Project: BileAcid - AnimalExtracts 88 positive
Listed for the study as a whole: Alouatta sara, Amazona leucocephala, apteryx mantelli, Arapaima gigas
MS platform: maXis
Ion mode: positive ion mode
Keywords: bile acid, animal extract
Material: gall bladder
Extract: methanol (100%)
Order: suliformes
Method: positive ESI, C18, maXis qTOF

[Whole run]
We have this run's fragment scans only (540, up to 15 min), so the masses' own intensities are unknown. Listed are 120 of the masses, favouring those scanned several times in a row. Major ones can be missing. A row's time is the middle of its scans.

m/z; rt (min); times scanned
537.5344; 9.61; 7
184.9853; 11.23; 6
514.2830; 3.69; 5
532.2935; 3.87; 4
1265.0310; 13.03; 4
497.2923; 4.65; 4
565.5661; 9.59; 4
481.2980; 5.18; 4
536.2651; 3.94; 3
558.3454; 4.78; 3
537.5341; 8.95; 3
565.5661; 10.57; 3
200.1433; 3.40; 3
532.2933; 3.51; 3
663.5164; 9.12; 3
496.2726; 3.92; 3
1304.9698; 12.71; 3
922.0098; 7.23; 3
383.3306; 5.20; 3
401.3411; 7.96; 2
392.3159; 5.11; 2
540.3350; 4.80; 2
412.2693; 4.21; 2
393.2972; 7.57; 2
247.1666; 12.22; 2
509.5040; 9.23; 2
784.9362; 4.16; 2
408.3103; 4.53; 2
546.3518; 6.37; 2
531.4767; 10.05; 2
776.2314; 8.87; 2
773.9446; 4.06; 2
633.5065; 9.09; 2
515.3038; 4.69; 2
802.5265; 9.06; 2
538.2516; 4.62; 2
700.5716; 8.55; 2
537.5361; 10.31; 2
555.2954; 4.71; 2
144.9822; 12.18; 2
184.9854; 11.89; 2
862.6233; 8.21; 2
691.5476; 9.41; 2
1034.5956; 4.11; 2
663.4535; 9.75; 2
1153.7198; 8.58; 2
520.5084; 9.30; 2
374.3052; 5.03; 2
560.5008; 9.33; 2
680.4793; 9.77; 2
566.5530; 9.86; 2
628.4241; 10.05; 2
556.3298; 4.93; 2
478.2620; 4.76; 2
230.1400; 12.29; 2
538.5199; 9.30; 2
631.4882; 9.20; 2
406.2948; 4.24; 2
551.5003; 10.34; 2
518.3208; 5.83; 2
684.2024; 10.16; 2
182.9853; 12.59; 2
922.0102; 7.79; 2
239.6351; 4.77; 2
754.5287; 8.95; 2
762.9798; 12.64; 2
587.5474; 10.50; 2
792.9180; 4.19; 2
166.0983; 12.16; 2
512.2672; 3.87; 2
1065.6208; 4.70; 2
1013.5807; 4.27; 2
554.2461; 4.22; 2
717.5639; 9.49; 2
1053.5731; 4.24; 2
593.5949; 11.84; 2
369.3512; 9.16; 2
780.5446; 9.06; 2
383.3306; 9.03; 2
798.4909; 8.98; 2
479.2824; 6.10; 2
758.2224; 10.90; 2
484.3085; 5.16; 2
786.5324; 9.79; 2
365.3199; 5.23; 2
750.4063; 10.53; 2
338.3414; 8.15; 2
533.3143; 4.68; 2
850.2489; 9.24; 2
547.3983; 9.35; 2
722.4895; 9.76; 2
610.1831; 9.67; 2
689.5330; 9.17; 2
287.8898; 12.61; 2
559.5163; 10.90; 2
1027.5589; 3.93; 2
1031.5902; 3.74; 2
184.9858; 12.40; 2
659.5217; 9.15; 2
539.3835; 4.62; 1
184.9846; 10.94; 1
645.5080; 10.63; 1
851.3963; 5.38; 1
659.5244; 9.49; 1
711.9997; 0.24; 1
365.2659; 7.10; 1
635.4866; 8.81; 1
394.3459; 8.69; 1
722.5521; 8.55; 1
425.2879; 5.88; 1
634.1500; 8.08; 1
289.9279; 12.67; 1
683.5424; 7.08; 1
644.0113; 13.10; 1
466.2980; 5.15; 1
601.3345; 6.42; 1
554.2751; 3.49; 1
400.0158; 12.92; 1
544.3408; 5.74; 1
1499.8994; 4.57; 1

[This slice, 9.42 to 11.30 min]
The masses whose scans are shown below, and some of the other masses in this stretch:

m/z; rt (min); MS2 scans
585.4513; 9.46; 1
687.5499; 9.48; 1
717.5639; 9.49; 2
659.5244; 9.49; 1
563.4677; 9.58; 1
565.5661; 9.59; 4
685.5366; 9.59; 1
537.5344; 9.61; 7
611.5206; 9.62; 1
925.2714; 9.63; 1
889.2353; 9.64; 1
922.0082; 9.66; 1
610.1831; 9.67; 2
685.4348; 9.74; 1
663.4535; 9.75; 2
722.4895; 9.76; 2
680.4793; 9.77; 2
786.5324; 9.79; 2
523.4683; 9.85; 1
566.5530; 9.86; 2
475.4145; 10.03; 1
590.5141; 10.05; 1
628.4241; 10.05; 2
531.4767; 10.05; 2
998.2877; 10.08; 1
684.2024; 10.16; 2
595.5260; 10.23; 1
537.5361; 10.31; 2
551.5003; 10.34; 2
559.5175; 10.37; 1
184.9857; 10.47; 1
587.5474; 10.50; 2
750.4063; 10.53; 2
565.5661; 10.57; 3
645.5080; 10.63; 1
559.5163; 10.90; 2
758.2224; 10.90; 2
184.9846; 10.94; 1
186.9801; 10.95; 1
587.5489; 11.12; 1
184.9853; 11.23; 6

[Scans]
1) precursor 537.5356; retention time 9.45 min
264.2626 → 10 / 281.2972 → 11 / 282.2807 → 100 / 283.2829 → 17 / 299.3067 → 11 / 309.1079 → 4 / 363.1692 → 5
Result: Best ion formula, uncertain: C34H69N2O2+. A better scan would help confirm this.

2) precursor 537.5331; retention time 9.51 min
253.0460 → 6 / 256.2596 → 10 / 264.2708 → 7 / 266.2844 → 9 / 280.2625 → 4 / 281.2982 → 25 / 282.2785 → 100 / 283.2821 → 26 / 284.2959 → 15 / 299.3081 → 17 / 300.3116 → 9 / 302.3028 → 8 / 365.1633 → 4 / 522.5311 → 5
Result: Best ion formula, uncertain: C34H69N2O2+. This spectrum alone may not be enough to confirm it.
Fragment ions:
- 266.2844 C18H36N+
- 280.2625 C18H34NO+
- 282.2785 C18H36NO+
Possible structures for C34H68N2O2 [M+H]+ (probability):
- N-[2-(hexadecanoylamino)ethyl]hexadecanamide, CCCCCCCCCCCCCCCC(=O)NCCNC(=O)CCCCCCCCCCCCCCC: 36%
- none of these: 64%

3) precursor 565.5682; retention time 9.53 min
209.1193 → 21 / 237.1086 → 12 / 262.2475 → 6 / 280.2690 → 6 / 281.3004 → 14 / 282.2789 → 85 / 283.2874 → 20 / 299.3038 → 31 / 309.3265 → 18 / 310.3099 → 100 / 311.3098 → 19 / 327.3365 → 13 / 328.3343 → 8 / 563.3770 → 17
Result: [M+H]+ of C36H72N2O2; probably N-[2-(hexadecanoylamino)ethyl]octadecanamide, CCCCCCCCCCCCCCCCCC(=O)NCCNC(=O)CCCCCCCCCCCCCCC or a near isomer.
Fragment ions:
- 282.2789 C18H36NO+
- 309.3265 C20H41N2+
- 310.3099 C20H40NO+
- 327.3365 C20H43N2O+

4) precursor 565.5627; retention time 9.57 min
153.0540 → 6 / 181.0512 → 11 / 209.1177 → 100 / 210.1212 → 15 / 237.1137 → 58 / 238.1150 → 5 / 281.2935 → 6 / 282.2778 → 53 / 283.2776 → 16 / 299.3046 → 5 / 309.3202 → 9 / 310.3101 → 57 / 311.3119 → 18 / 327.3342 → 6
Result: Ion formula C36H73N2O2+; adduct and structure open.

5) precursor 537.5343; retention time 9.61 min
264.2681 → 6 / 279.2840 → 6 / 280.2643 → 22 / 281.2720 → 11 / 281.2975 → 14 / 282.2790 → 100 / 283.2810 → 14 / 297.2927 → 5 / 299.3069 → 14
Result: Ion C34H69N2O2+, likely [M+H]+ of C34H68N2O2; structure open.
Fragment ions:
- 264.2681 C18H34N+
- 280.2643 C18H34NO+
- 282.2790 C18H36NO+
Possible structures for C34H68N2O2 [M+H]+ (probability):
- N-[2-(hexadecanoylamino)ethyl]hexadecanamide, CCCCCCCCCCCCCCCC(=O)NCCNC(=O)CCCCCCCCCCCCCCC: 50%
- none of these: 50%

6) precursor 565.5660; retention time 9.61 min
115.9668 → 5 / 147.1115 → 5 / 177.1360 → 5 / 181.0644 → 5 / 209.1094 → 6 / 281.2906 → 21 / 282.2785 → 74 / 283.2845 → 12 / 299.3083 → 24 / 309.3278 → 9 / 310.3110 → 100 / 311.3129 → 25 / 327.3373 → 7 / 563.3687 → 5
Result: [M+H]+ of C36H72N2O2; probably N-[2-(hexadecanoylamino)ethyl]octadecanamide, CCCCCCCCCCCCCCCCCC(=O)NCCNC(=O)CCCCCCCCCCCCCCC or a near isomer. A better scan would help confirm this.
Fragment ions:
- 282.2785 C18H36NO+
- 310.3110 C20H40NO+
- 327.3373 C20H43N2O+

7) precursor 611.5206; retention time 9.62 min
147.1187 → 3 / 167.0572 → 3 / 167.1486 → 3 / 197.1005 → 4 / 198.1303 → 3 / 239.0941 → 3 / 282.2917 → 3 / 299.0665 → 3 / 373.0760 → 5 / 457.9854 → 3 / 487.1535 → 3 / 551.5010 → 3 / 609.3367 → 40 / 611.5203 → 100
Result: Reads as siloxane background ion. A better scan would help confirm this.

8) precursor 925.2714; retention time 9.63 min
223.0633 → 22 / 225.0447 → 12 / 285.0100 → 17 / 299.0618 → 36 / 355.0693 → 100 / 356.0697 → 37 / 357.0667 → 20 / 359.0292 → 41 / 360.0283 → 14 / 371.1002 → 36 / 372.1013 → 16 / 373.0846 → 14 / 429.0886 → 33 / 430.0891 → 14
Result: Reads as siloxane background ion.

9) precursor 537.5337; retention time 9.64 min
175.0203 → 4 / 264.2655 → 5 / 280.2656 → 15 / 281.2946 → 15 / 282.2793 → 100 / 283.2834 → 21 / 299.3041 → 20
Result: Ion C34H69N2O2+, likely [M+H]+ of C34H68N2O2; structure open. A better scan would help confirm this.
Fragment ions:
- 281.2946 C18H37N2+
- 282.2793 C18H36NO+
Possible structures for C34H68N2O2 [M+H]+ (probability):
- N-[2-(hexadecanoylamino)ethyl]hexadecanamide, CCCCCCCCCCCCCCCC(=O)NCCNC(=O)CCCCCCCCCCCCCCC: 36%
- none of these: 64%

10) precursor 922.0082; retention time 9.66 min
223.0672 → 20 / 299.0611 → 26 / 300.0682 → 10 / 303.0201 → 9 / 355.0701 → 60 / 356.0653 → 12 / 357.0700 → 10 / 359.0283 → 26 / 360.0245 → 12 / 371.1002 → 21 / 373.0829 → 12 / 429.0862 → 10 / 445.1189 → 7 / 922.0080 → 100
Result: Reads as siloxane background ion.

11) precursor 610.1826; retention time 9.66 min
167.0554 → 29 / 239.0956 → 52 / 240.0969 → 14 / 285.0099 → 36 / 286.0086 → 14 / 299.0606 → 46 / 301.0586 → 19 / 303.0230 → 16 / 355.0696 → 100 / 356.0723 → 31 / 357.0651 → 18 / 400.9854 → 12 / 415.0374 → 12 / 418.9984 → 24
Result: Reads as siloxane background ion. A better scan would help confirm this.

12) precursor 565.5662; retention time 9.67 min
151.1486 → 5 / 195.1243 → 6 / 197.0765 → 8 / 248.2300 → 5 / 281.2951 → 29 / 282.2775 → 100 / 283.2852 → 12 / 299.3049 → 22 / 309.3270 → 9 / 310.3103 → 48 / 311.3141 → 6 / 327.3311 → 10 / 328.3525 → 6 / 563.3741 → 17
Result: Ion formula C36H73N2O2+; adduct and structure open.

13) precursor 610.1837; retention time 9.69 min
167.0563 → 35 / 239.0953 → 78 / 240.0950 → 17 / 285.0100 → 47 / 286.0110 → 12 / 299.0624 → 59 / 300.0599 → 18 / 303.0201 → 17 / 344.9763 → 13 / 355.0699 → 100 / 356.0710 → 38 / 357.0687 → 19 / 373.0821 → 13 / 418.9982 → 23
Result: Fragments with one fitting formula: 167.0563 C6H7N4O2+. No formula scored well. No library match.

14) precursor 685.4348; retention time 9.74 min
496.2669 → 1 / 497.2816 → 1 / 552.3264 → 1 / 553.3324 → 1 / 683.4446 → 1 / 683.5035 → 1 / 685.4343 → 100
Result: Best ion formula, uncertain: C42H63NaO4P+. Another ion of the same compound would help confirm this.

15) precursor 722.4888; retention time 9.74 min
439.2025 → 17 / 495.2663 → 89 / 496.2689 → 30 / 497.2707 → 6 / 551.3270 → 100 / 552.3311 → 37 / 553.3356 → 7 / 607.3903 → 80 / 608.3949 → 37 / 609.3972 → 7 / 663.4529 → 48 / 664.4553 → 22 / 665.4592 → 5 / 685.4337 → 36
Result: No formula scored well. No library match.

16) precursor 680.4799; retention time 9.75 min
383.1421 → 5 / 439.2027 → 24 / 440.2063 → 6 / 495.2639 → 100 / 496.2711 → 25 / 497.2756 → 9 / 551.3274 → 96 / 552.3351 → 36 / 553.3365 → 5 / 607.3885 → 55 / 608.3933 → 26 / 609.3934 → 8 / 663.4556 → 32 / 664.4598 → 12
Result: Likely Tris(2,4-di-tert-butylphenyl)phosphate, CC(C)(C)c1ccc(OP(=O)(Oc2ccc(C(C)(C)C)cc2C(C)(C)C)Oc2ccc(C(C)(C)C)cc2C(C)(C)C)c(C(C)(C)C)c1 (C42H63O4P, [M+NH4]+).
Fragment ions:
- 439.2027 C26H32O4P+
- 495.2639 C30H40O4P+ (loss of C12H27N)
- 551.3274 C34H48O4P+ (loss of C8H19N)
- 552.3351 C34H49O4P+•
- 607.3885 C38H56O4P+ (loss of C4H11N)
- 663.4556 C42H64O4P+ (loss of NH3)
Possible structures for C42H63O4P [M+NH4]+ (probability):
- Tris(2,4-di-tert-butylphenyl)phosphate, CC(C)(C)c1ccc(OP(=O)(Oc2ccc(C(C)(C)C)cc2C(C)(C)C)Oc2ccc(C(C)(C)C)cc2C(C)(C)C)c(C(C)(C)C)c1: 80%
- none of these: 20%

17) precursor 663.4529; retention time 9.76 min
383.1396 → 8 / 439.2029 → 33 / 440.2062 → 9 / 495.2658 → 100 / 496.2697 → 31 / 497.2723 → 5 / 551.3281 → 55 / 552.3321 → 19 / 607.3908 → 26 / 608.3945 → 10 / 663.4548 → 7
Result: Comes out with scan 16, and the two masses fit one molecule, C42H63O4P, as [M+NH4]+ there and [M+H]+ here. Tris(2,4-di-tert-butylphenyl)phosphate, C42H63O4P, [M+H]+, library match (level 2). SMILES CC(C)(C)c1ccc(OP(=O)(Oc2ccc(C(C)(C)C)cc2C(C)(C)C)Oc2ccc(C(C)(C)C)cc2C(C)(C)C)c(C(C)(C)C)c1.
Fragment ions:
- 383.1396 C22H24O4P+
- 439.2029 C26H32O4P+
- 495.2658 C30H40O4P+ (loss of C12H24)
- 551.3281 C34H48O4P+ (loss of C8H16)
- 607.3908 C38H56O4P+ (loss of C4H8)
- 663.4548 precursor

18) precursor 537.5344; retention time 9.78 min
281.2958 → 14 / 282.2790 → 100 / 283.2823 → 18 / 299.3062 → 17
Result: Tentatively N-[2-(hexadecanoylamino)ethyl]hexadecanamide, CCCCCCCCCCCCCCCC(=O)NCCNC(=O)CCCCCCCCCCCCCCC or a related isomer (C34H68N2O2, [M+H]+).
Fragment ions:
- 281.2958 C18H37N2+
- 282.2790 C18H36NO+
- 299.3062 C18H39N2O+

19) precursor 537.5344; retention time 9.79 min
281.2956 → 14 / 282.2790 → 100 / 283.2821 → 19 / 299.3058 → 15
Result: Tentatively N-[2-(hexadecanoylamino)ethyl]hexadecanamide, CCCCCCCCCCCCCCCC(=O)NCCNC(=O)CCCCCCCCCCCCCCC or a related isomer (C34H68N2O2, [M+H]+).
Fragment ions:
- 281.2956 C18H37N2+
- 282.2790 C18H36NO+
- 299.3058 C18H39N2O+

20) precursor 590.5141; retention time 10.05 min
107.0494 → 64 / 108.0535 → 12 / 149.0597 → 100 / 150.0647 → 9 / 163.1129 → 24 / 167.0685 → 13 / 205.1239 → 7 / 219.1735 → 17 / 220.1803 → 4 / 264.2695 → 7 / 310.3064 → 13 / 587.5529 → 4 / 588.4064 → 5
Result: Formula candidates: C37H68NO4+ 0.65. If C37H68NO4+: peaks explained: 219.1735 C15H23O+, 149.0597 C9H9O2+, 107.0494 C7H7O+. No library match.

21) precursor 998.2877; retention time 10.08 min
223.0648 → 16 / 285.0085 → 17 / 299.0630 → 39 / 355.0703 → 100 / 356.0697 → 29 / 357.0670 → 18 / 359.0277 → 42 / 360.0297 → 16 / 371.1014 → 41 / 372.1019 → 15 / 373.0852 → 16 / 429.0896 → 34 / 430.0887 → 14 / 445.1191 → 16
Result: Reads as siloxane background ion.

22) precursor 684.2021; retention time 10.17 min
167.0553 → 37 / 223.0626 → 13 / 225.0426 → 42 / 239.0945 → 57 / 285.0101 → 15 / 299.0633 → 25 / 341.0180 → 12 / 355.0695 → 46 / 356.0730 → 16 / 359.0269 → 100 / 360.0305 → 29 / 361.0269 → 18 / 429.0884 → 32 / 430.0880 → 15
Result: Reads as siloxane background ion.

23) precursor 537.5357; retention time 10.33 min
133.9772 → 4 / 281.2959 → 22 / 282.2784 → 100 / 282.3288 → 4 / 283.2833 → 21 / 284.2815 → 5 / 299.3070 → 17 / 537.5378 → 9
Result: Tentatively N-[2-(hexadecanoylamino)ethyl]hexadecanamide, CCCCCCCCCCCCCCCC(=O)NCCNC(=O)CCCCCCCCCCCCCCC or a related isomer (C34H68N2O2, [M+H]+).
Fragment ions:
- 281.2959 C18H37N2+
- 282.2784 C18H36NO+
- 537.5378 precursor
Possible structures for C34H68N2O2 [M+H]+ (probability):
- N-[2-(hexadecanoylamino)ethyl]hexadecanamide, CCCCCCCCCCCCCCCC(=O)NCCNC(=O)CCCCCCCCCCCCCCC: 39%
- none of these: 61%

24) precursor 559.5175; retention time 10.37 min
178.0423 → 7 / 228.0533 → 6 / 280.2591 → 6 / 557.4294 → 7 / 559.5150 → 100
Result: Appears at about the same time as scan 23, and together they fit one molecule, C34H68N2O2, as [M+H]+ there and [M+Na]+ here. The ion is then C34H68N2NaO2+.

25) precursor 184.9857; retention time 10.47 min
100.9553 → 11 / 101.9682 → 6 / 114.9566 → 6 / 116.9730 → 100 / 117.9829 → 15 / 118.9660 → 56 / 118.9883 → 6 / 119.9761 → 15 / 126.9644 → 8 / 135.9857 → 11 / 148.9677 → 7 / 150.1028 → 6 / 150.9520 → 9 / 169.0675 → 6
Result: Reads as inorganic or metal-containing ion.

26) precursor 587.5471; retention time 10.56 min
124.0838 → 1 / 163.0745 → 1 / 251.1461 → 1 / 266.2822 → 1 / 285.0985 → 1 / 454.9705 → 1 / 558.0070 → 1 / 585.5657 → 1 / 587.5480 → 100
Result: Ion formula C36H72N2NaO2+; adduct and structure open. Another ion of the same compound would help confirm this.

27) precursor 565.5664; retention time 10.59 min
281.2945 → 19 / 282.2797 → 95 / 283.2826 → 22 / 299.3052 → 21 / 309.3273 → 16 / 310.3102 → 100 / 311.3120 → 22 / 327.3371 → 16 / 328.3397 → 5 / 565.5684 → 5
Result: [M+H]+ of C36H72N2O2; probably N-[2-(hexadecanoylamino)ethyl]octadecanamide, CCCCCCCCCCCCCCCCCC(=O)NCCNC(=O)CCCCCCCCCCCCCCC or a near isomer.
Fragment ions:
- 281.2945 C18H37N2+
- 282.2797 C18H36NO+
- 299.3052 C18H39N2O+
- 309.3273 C20H41N2+
- 310.3102 C20H40NO+
- 327.3371 C20H43N2O+
- 565.5684 precursor

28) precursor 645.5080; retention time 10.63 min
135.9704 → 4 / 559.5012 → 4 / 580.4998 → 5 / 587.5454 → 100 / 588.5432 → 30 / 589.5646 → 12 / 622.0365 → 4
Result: Reads as inorganic or metal-containing ion. A better scan would help confirm this.

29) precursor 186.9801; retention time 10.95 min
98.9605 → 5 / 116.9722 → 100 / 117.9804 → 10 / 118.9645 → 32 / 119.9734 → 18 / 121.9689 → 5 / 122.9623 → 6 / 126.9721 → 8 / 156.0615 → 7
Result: Reads as inorganic or metal-containing ion.

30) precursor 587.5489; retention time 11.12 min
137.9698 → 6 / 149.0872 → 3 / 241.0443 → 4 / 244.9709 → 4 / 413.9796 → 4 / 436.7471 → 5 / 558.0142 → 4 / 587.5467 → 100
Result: Reads as inorganic or metal-containing ion.

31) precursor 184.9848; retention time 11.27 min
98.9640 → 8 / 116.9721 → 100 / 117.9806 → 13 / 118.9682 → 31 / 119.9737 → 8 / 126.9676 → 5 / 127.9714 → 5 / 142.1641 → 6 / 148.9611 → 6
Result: Reads as inorganic or metal-containing ion.

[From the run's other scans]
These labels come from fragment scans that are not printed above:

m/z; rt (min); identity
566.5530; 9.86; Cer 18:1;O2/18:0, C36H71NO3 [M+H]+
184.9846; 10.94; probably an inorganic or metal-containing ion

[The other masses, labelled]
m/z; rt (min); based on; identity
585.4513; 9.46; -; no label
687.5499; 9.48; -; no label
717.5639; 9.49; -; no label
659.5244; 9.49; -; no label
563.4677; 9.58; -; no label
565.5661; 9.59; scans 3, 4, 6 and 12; likely N-[2-(hexadecanoylamino)ethyl]octadecanamide or an isomer, C36H72N2O2 [M+H]+, usually a lab contaminant
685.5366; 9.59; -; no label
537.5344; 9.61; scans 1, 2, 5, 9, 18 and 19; tentatively N-[2-(hexadecanoylamino)ethyl]hexadecanamide or an isomer, C34H68N2O2 [M+H]+, usually a lab contaminant
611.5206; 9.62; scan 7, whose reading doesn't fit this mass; no label
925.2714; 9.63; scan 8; probably a siloxane background ion
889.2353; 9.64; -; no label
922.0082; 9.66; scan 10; probably a siloxane background ion
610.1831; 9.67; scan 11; probably a siloxane background ion
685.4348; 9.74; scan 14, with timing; probably [M+Na]+ of the molecule that gives 663.4535 (putatively Tris(2,4-di-tert-butylphenyl)phosphate), usually a lab contaminant
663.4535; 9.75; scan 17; putatively Tris(2,4-di-tert-butylphenyl)phosphate, C42H63O4P [M+H]+, usually a lab contaminant
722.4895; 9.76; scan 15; no label
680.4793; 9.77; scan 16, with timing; probably [M+NH4]+ of the molecule that gives 663.4535 (putatively Tris(2,4-di-tert-butylphenyl)phosphate), usually a lab contaminant
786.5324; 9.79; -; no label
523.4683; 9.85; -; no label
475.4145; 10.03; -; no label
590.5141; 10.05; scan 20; no label
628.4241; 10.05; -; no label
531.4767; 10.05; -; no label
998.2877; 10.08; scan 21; probably a siloxane background ion
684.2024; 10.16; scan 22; probably a siloxane background ion
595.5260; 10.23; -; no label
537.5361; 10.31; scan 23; tentatively N-[2-(hexadecanoylamino)ethyl]hexadecanamide or an isomer, C34H68N2O2 [M+H]+, usually a lab contaminant
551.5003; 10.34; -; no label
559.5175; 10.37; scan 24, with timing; probably [M+Na]+ of the molecule that gives 537.5361 (tentatively N-[2-(hexadecanoylamino)ethyl]hexadecanamide or an isomer), usually a lab contaminant
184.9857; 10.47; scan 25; probably an inorganic or metal-containing ion
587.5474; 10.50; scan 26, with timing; probably [M+Na]+ of the molecule that gives 565.5661 (likely N-[2-(hexadecanoylamino)ethyl]octadecanamide or an isomer), usually a lab contaminant
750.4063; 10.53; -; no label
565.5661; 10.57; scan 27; likely N-[2-(hexadecanoylamino)ethyl]octadecanamide or an isomer, C36H72N2O2 [M+H]+, usually a lab contaminant
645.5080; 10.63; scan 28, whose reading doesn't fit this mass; no label
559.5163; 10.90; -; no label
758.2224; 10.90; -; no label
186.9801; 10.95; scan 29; probably an inorganic or metal-containing ion
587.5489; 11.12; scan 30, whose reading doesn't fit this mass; no label
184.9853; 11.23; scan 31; probably an inorganic or metal-containing ion

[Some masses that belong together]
- At 9.75 min, 3 masses probably come from one molecule, putatively Tris(2,4-di-tert-butylphenyl)phosphate (C42H63O4P), usually a lab contaminant: 663.4535 [M+H]+, 685.4348 [M+Na]+ and 680.4793 [M+NH4]+.
- At 10.31 min, 2 masses probably come from one molecule, tentatively N-[2-(hexadecanoylamino)ethyl]hexadecanamide or an isomer (C34H68N2O2), usually a lab contaminant: 537.5361 [M+H]+ and 559.5175 [M+Na]+.
- At 10.57 min, 2 masses probably come from one molecule, likely N-[2-(hexadecanoylamino)ethyl]octadecanamide or an isomer (C36H72N2O2), usually a lab contaminant: 565.5661 [M+H]+ and 587.5474 [M+Na]+.